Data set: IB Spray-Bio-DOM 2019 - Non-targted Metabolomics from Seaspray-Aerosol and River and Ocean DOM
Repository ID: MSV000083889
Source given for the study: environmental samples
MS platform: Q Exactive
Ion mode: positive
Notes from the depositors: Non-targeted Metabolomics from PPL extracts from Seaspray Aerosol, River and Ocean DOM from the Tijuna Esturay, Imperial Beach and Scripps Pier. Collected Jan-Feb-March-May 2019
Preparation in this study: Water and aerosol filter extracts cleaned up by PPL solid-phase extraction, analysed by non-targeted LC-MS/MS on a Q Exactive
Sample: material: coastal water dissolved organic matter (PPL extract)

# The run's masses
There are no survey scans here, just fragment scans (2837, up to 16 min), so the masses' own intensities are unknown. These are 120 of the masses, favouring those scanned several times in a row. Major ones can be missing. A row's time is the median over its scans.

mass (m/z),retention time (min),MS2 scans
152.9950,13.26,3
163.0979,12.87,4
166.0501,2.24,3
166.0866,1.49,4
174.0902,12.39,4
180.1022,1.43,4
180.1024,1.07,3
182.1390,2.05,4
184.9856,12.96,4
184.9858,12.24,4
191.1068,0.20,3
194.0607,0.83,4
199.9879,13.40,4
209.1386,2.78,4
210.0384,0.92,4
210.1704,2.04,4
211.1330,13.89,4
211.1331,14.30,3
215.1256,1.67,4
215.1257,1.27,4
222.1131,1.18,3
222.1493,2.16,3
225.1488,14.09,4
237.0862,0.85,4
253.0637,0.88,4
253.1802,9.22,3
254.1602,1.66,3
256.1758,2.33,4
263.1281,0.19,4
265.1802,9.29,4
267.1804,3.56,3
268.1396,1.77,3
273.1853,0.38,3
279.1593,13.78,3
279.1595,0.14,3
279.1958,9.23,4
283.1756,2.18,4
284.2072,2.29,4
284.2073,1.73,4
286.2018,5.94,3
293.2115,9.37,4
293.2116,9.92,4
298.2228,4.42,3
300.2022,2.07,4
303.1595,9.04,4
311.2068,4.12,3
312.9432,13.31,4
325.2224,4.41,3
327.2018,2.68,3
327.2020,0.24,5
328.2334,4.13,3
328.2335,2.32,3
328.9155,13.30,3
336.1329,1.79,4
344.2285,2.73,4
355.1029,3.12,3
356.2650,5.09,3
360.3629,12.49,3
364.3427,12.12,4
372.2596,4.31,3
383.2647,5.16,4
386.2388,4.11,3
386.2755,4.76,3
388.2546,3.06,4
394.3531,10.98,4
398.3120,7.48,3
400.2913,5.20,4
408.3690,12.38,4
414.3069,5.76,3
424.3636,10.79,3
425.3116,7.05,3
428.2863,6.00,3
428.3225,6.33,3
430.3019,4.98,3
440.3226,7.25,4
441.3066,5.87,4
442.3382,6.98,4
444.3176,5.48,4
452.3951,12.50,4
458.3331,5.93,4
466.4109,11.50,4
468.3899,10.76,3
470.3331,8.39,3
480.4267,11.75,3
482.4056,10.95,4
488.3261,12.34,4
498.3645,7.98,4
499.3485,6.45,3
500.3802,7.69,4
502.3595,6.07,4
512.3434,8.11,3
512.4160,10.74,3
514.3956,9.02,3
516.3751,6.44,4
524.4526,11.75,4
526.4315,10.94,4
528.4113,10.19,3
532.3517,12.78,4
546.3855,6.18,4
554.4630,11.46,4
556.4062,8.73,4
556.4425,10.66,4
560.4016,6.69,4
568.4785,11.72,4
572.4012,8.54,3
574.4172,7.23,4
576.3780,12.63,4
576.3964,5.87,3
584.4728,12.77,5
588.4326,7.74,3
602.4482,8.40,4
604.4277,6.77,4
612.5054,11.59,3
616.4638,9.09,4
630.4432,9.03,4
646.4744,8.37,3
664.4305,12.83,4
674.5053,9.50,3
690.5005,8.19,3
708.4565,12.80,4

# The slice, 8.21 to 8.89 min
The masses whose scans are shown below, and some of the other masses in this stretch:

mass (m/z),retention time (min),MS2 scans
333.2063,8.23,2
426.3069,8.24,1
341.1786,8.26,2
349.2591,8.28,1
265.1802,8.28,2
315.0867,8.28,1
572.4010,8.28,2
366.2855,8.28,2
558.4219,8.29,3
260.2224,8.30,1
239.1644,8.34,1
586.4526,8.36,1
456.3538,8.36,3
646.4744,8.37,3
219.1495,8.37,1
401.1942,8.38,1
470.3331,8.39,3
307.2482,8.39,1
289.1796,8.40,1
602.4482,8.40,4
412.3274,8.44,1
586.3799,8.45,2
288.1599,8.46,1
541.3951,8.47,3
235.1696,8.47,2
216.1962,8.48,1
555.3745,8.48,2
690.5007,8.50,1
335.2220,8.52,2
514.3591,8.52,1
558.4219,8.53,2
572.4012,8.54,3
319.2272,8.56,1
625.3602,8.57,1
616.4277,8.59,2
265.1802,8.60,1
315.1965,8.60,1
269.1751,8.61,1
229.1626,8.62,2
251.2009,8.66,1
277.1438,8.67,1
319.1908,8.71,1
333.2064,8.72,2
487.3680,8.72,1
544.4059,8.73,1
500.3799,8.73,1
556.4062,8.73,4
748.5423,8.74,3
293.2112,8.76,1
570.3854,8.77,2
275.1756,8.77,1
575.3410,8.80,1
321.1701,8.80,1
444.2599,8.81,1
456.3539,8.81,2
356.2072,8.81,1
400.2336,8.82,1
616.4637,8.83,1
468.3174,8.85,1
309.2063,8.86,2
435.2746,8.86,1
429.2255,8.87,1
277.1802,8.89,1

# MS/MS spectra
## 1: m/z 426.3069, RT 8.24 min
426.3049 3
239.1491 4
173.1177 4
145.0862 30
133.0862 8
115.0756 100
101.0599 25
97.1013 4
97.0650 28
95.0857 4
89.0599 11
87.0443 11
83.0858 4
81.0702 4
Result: Tentative composition C20H44NO8+.
Peak assignments: 81.0702 C6H9+; 87.0443 C4H7O2+; 89.0599 C4H9O2+; 97.0650 C6H9O+; 97.1013 C7H13+; 101.0599 C5H9O2+; 115.0756 C6H11O2+; 145.0862 C7H13O3+; 173.1177 C9H17O3+; 426.3049 precursor

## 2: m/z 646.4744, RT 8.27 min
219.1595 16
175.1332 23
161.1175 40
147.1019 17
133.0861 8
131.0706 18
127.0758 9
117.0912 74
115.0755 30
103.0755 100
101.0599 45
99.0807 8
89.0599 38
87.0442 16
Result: Likely formula C31H64O12 ([M+NH4]+, ion C31H68NO12+).
Peak assignments: 87.0442 C4H7O2+; 89.0599 C4H9O2+; 99.0807 C6H11O+; 101.0599 C5H9O2+; 103.0755 C5H11O2+; 115.0755 C6H11O2+; 117.0912 C6H13O2+; 127.0758 C7H11O2+; 131.0706 C6H11O3+; 147.1019 C7H15O3+; 161.1175 C8H17O3+; 175.1332 C9H19O3+; 219.1595 C11H23O4+

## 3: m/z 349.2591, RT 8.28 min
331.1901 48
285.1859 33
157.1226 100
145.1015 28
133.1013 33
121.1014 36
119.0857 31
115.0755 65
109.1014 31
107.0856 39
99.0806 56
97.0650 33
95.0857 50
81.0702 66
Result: Tentative composition C18H37O6+. A better scan would help confirm this.
Peak assignments: 81.0702 C6H9+; 95.0857 C7H11+; 97.0650 C6H9O+; 99.0806 C6H11O+; 107.0856 C8H11+; 109.1014 C8H13+; 115.0755 C6H11O2+; 119.0857 C9H11+; 121.1014 C9H13+; 145.1015 C11H13+; 157.1226 C9H17O2+

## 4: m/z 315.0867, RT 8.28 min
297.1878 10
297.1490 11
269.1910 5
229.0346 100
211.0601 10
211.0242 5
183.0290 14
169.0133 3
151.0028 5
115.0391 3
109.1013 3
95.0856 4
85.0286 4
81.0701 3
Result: The ion is C17H15O6+. A better scan would help confirm this. Some main peaks are unassigned, so the spectrum may be mixed.

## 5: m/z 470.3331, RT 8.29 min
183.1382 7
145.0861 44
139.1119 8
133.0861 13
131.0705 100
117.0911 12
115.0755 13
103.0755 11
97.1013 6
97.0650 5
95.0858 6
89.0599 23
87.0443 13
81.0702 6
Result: Likely formula C22H44O9 ([M+NH4]+, ion C22H48NO9+). A better scan would help confirm this.
Peak assignments: 81.0702 C6H9+; 87.0443 C4H7O2+; 89.0599 C4H9O2+; 95.0858 C7H11+; 97.0650 C6H9O+; 97.1013 C7H13+; 103.0755 C5H11O2+; 115.0755 C6H11O2+; 117.0911 C6H13O2+; 131.0705 C6H11O3+; 139.1119 C9H15O+; 145.0861 C7H13O3+; 183.1382 C11H19O2+

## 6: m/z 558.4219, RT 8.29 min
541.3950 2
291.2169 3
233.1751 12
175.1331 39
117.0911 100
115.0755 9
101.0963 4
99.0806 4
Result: Tentatively PPG (9), CC(O)COC(C)COC(C)COC(C)COC(C)COC(C)COC(C)COC(C)COC(C)CO (C27H56O10, [M+NH4]+). Likely class: Organooxygen compounds.
Peak assignments: 99.0806 C6H11O+; 115.0755 C6H11O2+; 117.0911 C6H13O2+; 175.1331 C9H19O3+; 233.1751 C12H25O4+
Ranked candidates for C27H56O10 [M+NH4]+: PPG (9), CC(O)COC(C)COC(C)COC(C)COC(C)COC(C)COC(C)COC(C)COC(C)CO 67%; none of these 33%

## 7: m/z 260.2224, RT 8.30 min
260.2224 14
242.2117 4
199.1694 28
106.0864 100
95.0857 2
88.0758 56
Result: Likely N,N-bis(2-hydroxyethyl)decanamide, CCCCCCCCCC(=O)N(CCO)CCO (C14H29NO3, [M+H]+). Likely class: Fatty Acyls.
Peak assignments: 88.0758 C4H10NO+; 106.0864 C4H12NO2+; 199.1694 C12H23O2+ loss of C2H7NO; 242.2117 C14H28NO2+ loss of H2O; 260.2224 precursor
Ranked candidates for C14H29NO3 [M+H]+: N,N-bis(2-hydroxyethyl)decanamide, CCCCCCCCCC(=O)N(CCO)CCO 77%; none of these 23%

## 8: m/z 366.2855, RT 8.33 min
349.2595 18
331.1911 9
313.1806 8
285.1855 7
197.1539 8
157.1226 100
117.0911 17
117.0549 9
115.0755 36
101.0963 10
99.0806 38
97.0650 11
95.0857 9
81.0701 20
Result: Likely formula C18H36O6 ([M+NH4]+, ion C18H40NO6+).
Peak assignments: 81.0701 C6H9+; 95.0857 C7H11+; 97.0650 C6H9O+; 99.0806 C6H11O+; 101.0963 C6H13O+; 115.0755 C6H11O2+; 117.0549 C5H9O3+; 117.0911 C6H13O2+; 157.1226 C9H17O2+; 197.1539 C12H21O2+; 349.2595 C18H37O6+ loss of NH3
Ranked candidates for C18H36O6 [M+NH4]+: CC1COC(C)COC(C)COC(C)COC(C)COC(C)CO1 7%; 1,5,9,13,17,21-hexaoxacyclotetracosane, C1COCCCOCCCOCCCOCCCOCCCOC1 4%; C=CCOCC(C)OCC(C)OCC(C)OCC(C)OCC(C)O 4%; none of these 85%

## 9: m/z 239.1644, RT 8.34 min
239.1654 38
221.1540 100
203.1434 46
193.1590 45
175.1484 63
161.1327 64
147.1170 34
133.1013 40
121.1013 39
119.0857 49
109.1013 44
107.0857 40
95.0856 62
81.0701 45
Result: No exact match. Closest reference: 5-hydroxyculmorin, CC1(C)C(O)CCC2(C)C3C(O)CC2(C)C(O)C31 ([M+H-H2O]+ 237.1849), shifted by +1.9793 (+O -CH2). Ion formula C14H23O3+. The formula is firmer than the structure.
Peak assignments: 81.0701 C6H9+; 95.0856 C7H11+; 107.0857 C8H11+; 109.1013 C8H13+; 119.0857 C9H11+; 121.1013 C9H13+; 147.1170 C11H15+ loss of C3H8O3; 161.1327 C12H17+ loss of C2H6O3; 175.1484 C13H19+ loss of CH2O2 + H2O; 193.1590 C13H21O+ loss of CH2O2; 203.1434 C14H19O+ loss of 2 H2O; 221.1540 C14H21O2+ loss of H2O; 239.1654 precursor

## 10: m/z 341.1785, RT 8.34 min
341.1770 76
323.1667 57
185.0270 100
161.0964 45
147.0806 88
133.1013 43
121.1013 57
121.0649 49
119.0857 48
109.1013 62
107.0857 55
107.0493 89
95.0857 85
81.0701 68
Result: Tentative composition C18H29O4S+.
Peak assignments: 81.0701 C6H9+; 95.0857 C7H11+; 107.0493 C7H7O+; 107.0857 C8H11+; 109.1013 C8H13+; 119.0857 C9H11+; 121.0649 C8H9O+; 121.1013 C9H13+; 147.0806 C10H11O+; 161.0964 C11H13O+; 185.0270 C8H9O3S+; 341.1770 precursor

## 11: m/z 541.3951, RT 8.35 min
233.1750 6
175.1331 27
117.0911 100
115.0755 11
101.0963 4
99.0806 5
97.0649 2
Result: Tentatively PPG (9), CC(O)COC(C)COC(C)COC(C)COC(C)COC(C)COC(C)COC(C)COC(C)CO (C27H56O10, [M+H]+). Likely class: Organooxygen compounds.
Peak assignments: 99.0806 C6H11O+; 115.0755 C6H11O2+; 117.0911 C6H13O2+; 175.1331 C9H19O3+; 233.1750 C12H25O4+
Ranked candidates for C27H56O10 [M+H]+: PPG (9), CC(O)COC(C)COC(C)COC(C)COC(C)COC(C)COC(C)COC(C)COC(C)CO 67%; none of these 33%

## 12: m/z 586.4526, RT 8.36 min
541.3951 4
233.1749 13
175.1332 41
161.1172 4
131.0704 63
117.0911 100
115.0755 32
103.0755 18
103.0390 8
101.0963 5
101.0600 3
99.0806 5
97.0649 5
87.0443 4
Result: Likely formula C29H60O10 ([M+NH4]+, ion C29H64NO10+). Likely class: Organooxygen compounds.
Peak assignments: 87.0443 C4H7O2+; 97.0649 C6H9O+; 99.0806 C6H11O+; 101.0963 C6H13O+; 103.0390 C4H7O3+; 103.0755 C5H11O2+; 115.0755 C6H11O2+; 117.0911 C6H13O2+; 131.0704 C6H11O3+; 175.1332 C9H19O3+; 233.1749 C12H25O4+; 541.3951 C27H57O10+ loss of C2H7N
Ranked candidates for C29H60O10 [M+NH4]+: CCOCC(C)OCC(C)OCC(C)OCC(C)OCC(C)OCC(C)OCC(C)OCC(C)OCC(C)O 35%; CCOC(C)COC(C)COC(C)COC(C)COC(C)COC(C)COC(C)COC(C)COC(C)CO 27%; none of these 38%

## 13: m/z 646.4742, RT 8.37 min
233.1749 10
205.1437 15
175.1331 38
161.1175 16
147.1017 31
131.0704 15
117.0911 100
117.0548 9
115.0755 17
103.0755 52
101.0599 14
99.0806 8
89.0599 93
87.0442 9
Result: Likely formula C31H64O12 ([M+NH4]+, ion C31H68NO12+).
Peak assignments: 87.0442 C4H7O2+; 89.0599 C4H9O2+; 99.0806 C6H11O+; 101.0599 C5H9O2+; 103.0755 C5H11O2+; 115.0755 C6H11O2+; 117.0548 C5H9O3+; 117.0911 C6H13O2+; 131.0704 C6H11O3+; 147.1017 C7H15O3+; 161.1175 C8H17O3+; 175.1331 C9H19O3+; 205.1437 C10H21O4+; 233.1749 C12H25O4+

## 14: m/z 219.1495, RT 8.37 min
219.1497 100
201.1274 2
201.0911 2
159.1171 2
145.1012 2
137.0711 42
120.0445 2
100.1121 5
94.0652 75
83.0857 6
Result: Likely 1-cyclohexyl-3-phenylurea, O=C(Nc1ccccc1)NC1CCCCC1 (C13H18N2O, [M+H]+). Likely class: Benzene and substituted derivatives.
Peak assignments: 83.0857 C6H11+; 94.0652 C6H8N+; 100.1121 C6H14N+; 137.0711 C7H9N2O+ loss of C6H10; 219.1497 precursor
Ranked candidates for C13H18N2O [M+H]+: 1-cyclohexyl-3-phenylurea, O=C(Nc1ccccc1)NC1CCCCC1 76%; none of these 24%

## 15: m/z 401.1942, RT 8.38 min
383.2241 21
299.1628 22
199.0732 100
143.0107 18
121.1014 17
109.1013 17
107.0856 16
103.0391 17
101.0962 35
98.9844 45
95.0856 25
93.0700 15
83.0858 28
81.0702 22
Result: The ion is C21H30NaO6+. This ion alone may not settle the call.
Peak assignments: 81.0702 C6H9+; 83.0858 C6H11+; 93.0700 C7H9+; 95.0856 C7H11+; 101.0962 C6H13O+; 103.0391 C4H7O3+; 107.0856 C8H11+; 109.1013 C8H13+; 121.1014 C9H13+; 143.0107 C7H4NaO2+; 199.0732 C11H12NaO2+; 299.1628 C17H24NaO3+

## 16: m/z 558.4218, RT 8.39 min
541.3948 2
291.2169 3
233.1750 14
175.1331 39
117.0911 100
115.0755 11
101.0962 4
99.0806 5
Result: Tentatively PPG (9), CC(O)COC(C)COC(C)COC(C)COC(C)COC(C)COC(C)COC(C)COC(C)CO (C27H56O10, [M+NH4]+). Likely class: Organooxygen compounds.
Peak assignments: 99.0806 C6H11O+; 101.0962 C6H13O+; 115.0755 C6H11O2+; 117.0911 C6H13O2+; 175.1331 C9H19O3+; 233.1750 C12H25O4+
Ranked candidates for C27H56O10 [M+NH4]+: PPG (9), CC(O)COC(C)COC(C)COC(C)COC(C)COC(C)COC(C)COC(C)COC(C)CO 67%; none of these 33%

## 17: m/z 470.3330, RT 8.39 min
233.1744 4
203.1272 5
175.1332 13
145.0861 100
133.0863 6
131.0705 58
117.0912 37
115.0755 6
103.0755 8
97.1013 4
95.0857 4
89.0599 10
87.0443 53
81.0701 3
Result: Likely formula C22H44O9 ([M+NH4]+, ion C22H48NO9+).
Peak assignments: 87.0443 C4H7O2+; 89.0599 C4H9O2+; 95.0857 C7H11+; 103.0755 C5H11O2+; 115.0755 C6H11O2+; 117.0912 C6H13O2+; 131.0705 C6H11O3+; 145.0861 C7H13O3+; 175.1332 C9H19O3+; 203.1272 C10H19O4+

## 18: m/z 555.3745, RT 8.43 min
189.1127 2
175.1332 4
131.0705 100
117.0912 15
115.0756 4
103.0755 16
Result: Tentative composition C27H55O11+.
Peak assignments: 103.0755 C5H11O2+; 117.0912 C6H13O2+; 131.0705 C6H11O3+

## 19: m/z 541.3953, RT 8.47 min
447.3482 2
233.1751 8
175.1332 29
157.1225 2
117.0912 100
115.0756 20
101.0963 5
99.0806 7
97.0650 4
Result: Tentatively PPG (9), CC(O)COC(C)COC(C)COC(C)COC(C)COC(C)COC(C)COC(C)COC(C)CO (C27H56O10, [M+H]+). Likely class: Organooxygen compounds.
Peak assignments: 97.0650 C6H9O+; 99.0806 C6H11O+; 101.0963 C6H13O+; 115.0756 C6H11O2+; 117.0912 C6H13O2+; 175.1332 C9H19O3+; 233.1751 C12H25O4+
Ranked candidates for C27H56O10 [M+H]+: PPG (9), CC(O)COC(C)COC(C)COC(C)COC(C)COC(C)COC(C)COC(C)COC(C)CO 67%; none of these 33%

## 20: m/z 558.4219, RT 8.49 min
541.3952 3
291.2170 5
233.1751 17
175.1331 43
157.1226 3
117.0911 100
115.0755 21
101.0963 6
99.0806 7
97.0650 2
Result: Elutes with scan 11, and together they fit one molecule, C27H56O10, as [M+H]+ there and [M+NH4]+ here. Tentatively PPG (9), CC(O)COC(C)COC(C)COC(C)COC(C)COC(C)COC(C)COC(C)COC(C)CO (C27H56O10, [M+NH4]+). Likely class: Organooxygen compounds.
Peak assignments: 99.0806 C6H11O+; 101.0963 C6H13O+; 115.0755 C6H11O2+; 117.0911 C6H13O2+; 175.1331 C9H19O3+; 233.1751 C12H25O4+; 291.2170 C15H31O5+
Ranked candidates for C27H56O10 [M+NH4]+: PPG (9), CC(O)COC(C)COC(C)COC(C)COC(C)COC(C)COC(C)COC(C)COC(C)CO 67%; none of these 33%

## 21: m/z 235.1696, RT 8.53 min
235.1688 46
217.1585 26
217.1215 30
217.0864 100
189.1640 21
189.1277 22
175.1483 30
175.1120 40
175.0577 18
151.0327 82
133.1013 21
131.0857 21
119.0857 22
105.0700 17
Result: The ion is C15H23O2+.
Peak assignments: 105.0700 C8H9+; 119.0857 C9H11+; 131.0857 C10H11+; 175.1120 C12H15O+ loss of C3H8O; 175.1483 C13H19+ loss of C2H4O2; 189.1277 C13H17O+ loss of C2H6O; 189.1640 C14H21+ loss of CH2O2; 217.1585 C15H21O+ loss of H2O; 235.1688 precursor

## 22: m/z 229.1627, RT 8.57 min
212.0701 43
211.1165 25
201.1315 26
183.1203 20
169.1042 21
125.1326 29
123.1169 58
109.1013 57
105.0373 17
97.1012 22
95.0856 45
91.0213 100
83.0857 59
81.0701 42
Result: Ranked ion formulas (unconfirmed): C13H25OS+ 0.66. Top candidate: [M+H]+ of C13H24OS. Under C13H25OS+: assigned product ions: 201.1315 C11H21OS+, 183.1203 C11H19S+, 169.1042 C10H17S+, 125.1326 C9H17+, 123.1169 C9H15+, 109.1013 C8H13+, 105.0373 C4H9OS+, 97.1012 C7H13+, 95.0856 C7H11+, 91.0213 C3H7OS+, 83.0857 C6H11+, 81.0701 C6H9+. Losses from the precursor: C2H4 to 201.1315, C2H6O to 183.1203.

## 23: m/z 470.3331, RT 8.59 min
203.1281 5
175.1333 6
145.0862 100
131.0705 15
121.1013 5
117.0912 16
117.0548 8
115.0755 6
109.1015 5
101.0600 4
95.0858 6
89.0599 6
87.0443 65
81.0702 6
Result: Likely formula C22H44O9 ([M+NH4]+, ion C22H48NO9+).
Peak assignments: 81.0702 C6H9+; 87.0443 C4H7O2+; 89.0599 C4H9O2+; 95.0858 C7H11+; 101.0600 C5H9O2+; 109.1015 C8H13+; 115.0755 C6H11O2+; 117.0548 C5H9O3+; 117.0912 C6H13O2+; 121.1013 C9H13+; 131.0705 C6H11O3+; 145.0862 C7H13O3+; 175.1333 C9H19O3+; 203.1281 C10H19O4+

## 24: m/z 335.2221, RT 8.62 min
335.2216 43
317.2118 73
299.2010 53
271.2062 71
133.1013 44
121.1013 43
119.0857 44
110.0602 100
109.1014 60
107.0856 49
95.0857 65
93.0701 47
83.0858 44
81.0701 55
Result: The ion is C20H31O4+.
Peak assignments: 81.0701 C6H9+; 83.0858 C6H11+; 93.0701 C7H9+; 95.0857 C7H11+; 107.0856 C8H11+; 109.1014 C8H13+; 119.0857 C9H11+; 121.1013 C9H13+; 271.2062 C19H27O+ loss of CH2O2 + H2O; 299.2010 C20H27O2+ loss of 2 H2O; 317.2118 C20H29O3+ loss of H2O; 335.2216 precursor

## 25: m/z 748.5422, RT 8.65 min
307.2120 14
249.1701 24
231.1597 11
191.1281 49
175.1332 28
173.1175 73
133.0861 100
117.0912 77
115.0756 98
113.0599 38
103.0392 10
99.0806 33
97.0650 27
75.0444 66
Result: Likely formula C36H74O14 ([M+NH4]+, ion C36H78NO14+).
Peak assignments: 75.0444 C3H7O2+; 97.0650 C6H9O+; 99.0806 C6H11O+; 103.0392 C4H7O3+; 113.0599 C6H9O2+; 115.0756 C6H11O2+; 117.0912 C6H13O2+; 173.1175 C9H17O3+; 175.1332 C9H19O3+; 191.1281 C9H19O4+; 231.1597 C12H23O4+; 249.1701 C12H25O5+; 307.2120 C15H31O6+

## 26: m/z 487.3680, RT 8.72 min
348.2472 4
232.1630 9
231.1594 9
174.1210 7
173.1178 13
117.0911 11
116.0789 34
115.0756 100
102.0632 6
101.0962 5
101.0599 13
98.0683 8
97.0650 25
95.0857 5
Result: Tentative composition C23H52NO9+. The selected precursor is its M+1 isotope peak.

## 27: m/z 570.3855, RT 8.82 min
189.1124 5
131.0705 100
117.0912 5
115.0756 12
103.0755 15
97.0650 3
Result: Ranked ion formulas (unconfirmed): C27H56NO11+ 0.78. Top candidate: [M+NH4]+ of C27H52O11. Under C27H56NO11+: peaks explained: 189.1124 C9H17O4+, 131.0705 C6H11O3+, 117.0912 C6H13O2+, 115.0756 C6H11O2+, 103.0755 C5H11O2+.

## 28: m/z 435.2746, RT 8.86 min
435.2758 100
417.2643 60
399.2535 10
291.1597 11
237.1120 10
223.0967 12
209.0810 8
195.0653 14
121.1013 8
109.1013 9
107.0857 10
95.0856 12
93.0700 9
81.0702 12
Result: The ion is C25H39O6+.
Peak assignments: 81.0702 C6H9+; 93.0700 C7H9+; 95.0856 C7H11+; 107.0857 C8H11+; 109.1013 C8H13+; 121.1013 C9H13+; 195.0653 C10H11O4+; 209.0810 C11H13O4+; 223.0967 C12H15O4+; 237.1120 C13H17O4+; 291.1597 C17H23O4+; 399.2535 C25H35O4+ loss of 2 H2O; 417.2643 C25H37O5+ loss of H2O; 435.2758 precursor

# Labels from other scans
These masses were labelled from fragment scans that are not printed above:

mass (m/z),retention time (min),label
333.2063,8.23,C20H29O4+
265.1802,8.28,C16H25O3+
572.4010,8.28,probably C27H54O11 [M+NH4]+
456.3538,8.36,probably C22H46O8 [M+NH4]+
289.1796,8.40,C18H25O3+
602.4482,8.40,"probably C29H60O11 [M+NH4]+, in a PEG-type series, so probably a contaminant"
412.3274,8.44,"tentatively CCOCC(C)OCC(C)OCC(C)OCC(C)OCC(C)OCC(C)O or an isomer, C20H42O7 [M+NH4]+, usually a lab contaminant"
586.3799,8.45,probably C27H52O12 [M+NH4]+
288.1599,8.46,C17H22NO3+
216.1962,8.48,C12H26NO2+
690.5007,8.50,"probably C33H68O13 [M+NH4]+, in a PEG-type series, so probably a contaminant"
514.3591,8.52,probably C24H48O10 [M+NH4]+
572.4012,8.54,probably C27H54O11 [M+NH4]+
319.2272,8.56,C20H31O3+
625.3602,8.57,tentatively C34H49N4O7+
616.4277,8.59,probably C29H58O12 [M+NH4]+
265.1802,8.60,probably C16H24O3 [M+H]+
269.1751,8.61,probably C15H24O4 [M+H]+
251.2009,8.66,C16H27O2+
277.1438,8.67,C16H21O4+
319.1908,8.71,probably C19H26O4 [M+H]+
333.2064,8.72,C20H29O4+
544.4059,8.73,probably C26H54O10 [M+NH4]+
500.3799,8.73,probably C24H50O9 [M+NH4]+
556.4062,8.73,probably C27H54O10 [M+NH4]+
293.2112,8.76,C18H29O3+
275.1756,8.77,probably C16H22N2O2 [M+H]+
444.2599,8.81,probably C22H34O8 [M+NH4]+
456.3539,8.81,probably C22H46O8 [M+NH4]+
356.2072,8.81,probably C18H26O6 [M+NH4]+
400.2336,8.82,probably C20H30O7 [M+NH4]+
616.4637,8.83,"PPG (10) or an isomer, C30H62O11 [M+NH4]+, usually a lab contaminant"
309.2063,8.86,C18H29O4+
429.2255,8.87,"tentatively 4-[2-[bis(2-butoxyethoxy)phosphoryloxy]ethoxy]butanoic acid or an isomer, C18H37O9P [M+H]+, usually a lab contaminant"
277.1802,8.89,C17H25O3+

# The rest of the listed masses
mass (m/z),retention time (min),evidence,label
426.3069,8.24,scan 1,tentatively C20H44NO8+
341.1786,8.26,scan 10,tentatively C18H29O4S+
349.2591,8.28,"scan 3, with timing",probably [M+H]+ of the molecule that gives 366.2855 (C18H36O6)
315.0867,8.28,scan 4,probably C17H15O6+ (the spectrum may be mixed)
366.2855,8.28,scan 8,probably C18H36O6 [M+NH4]+
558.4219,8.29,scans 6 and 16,"tentatively PPG (9), C27H56O10 [M+NH4]+, usually a lab contaminant"
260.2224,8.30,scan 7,"likely N,N-bis(2-hydroxyethyl)decanamide, C14H29NO3 [M+H]+, usually a lab contaminant"
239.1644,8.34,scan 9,C14H23O3+
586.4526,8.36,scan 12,probably C29H60O10 [M+NH4]+
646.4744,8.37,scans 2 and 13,"probably C31H64O12 [M+NH4]+, in a PEG-type series, so probably a contaminant"
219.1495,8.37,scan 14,"likely 1-cyclohexyl-3-phenylurea, C13H18N2O [M+H]+"
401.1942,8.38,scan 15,probably C21H30NaO6+
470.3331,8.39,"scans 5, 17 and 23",probably C22H44O9 [M+NH4]+
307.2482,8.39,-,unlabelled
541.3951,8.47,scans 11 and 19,"tentatively PPG (9), C27H56O10 [M+H]+, usually a lab contaminant"
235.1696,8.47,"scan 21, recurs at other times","C15H23O2+ (perhaps background, or a peak's tail)"
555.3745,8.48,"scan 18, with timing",probably [M+H]+ of the molecule that gives 572.4012 (C27H54O11)
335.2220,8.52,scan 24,C20H31O4+
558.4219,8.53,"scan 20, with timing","probably [M+NH4]+ of the molecule that gives 541.3951 (tentatively PPG (9)), usually a lab contaminant"
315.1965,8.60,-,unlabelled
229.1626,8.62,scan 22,unlabelled
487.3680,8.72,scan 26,perhaps an isotope peak of C23H52NO9+
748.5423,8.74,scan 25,probably C36H74O14 [M+NH4]+
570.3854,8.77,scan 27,unlabelled
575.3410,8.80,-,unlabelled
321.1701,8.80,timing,probably [M+H-H2O]+ of the molecule that gives 356.2072 (C18H26O6)
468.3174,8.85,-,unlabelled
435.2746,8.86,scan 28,C25H39O6+

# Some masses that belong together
- At 8.28 min, 2 masses probably come from one molecule, C18H36O6: 366.2855 [M+NH4]+ and 349.2591 [M+H]+.
- At 8.47 min, 2 masses probably come from one molecule, tentatively PPG (9) (C27H56O10), usually a lab contaminant: 541.3951 [M+H]+ and 558.4219 [M+NH4]+.
- At 8.54 min, 2 masses probably come from one molecule, C27H54O11: 572.4012 [M+NH4]+ and 555.3745 [M+H]+.
- At 8.81 min, 2 masses probably come from one molecule, C18H26O6: 356.2072 [M+NH4]+ and 321.1701 [M+H-H2O]+.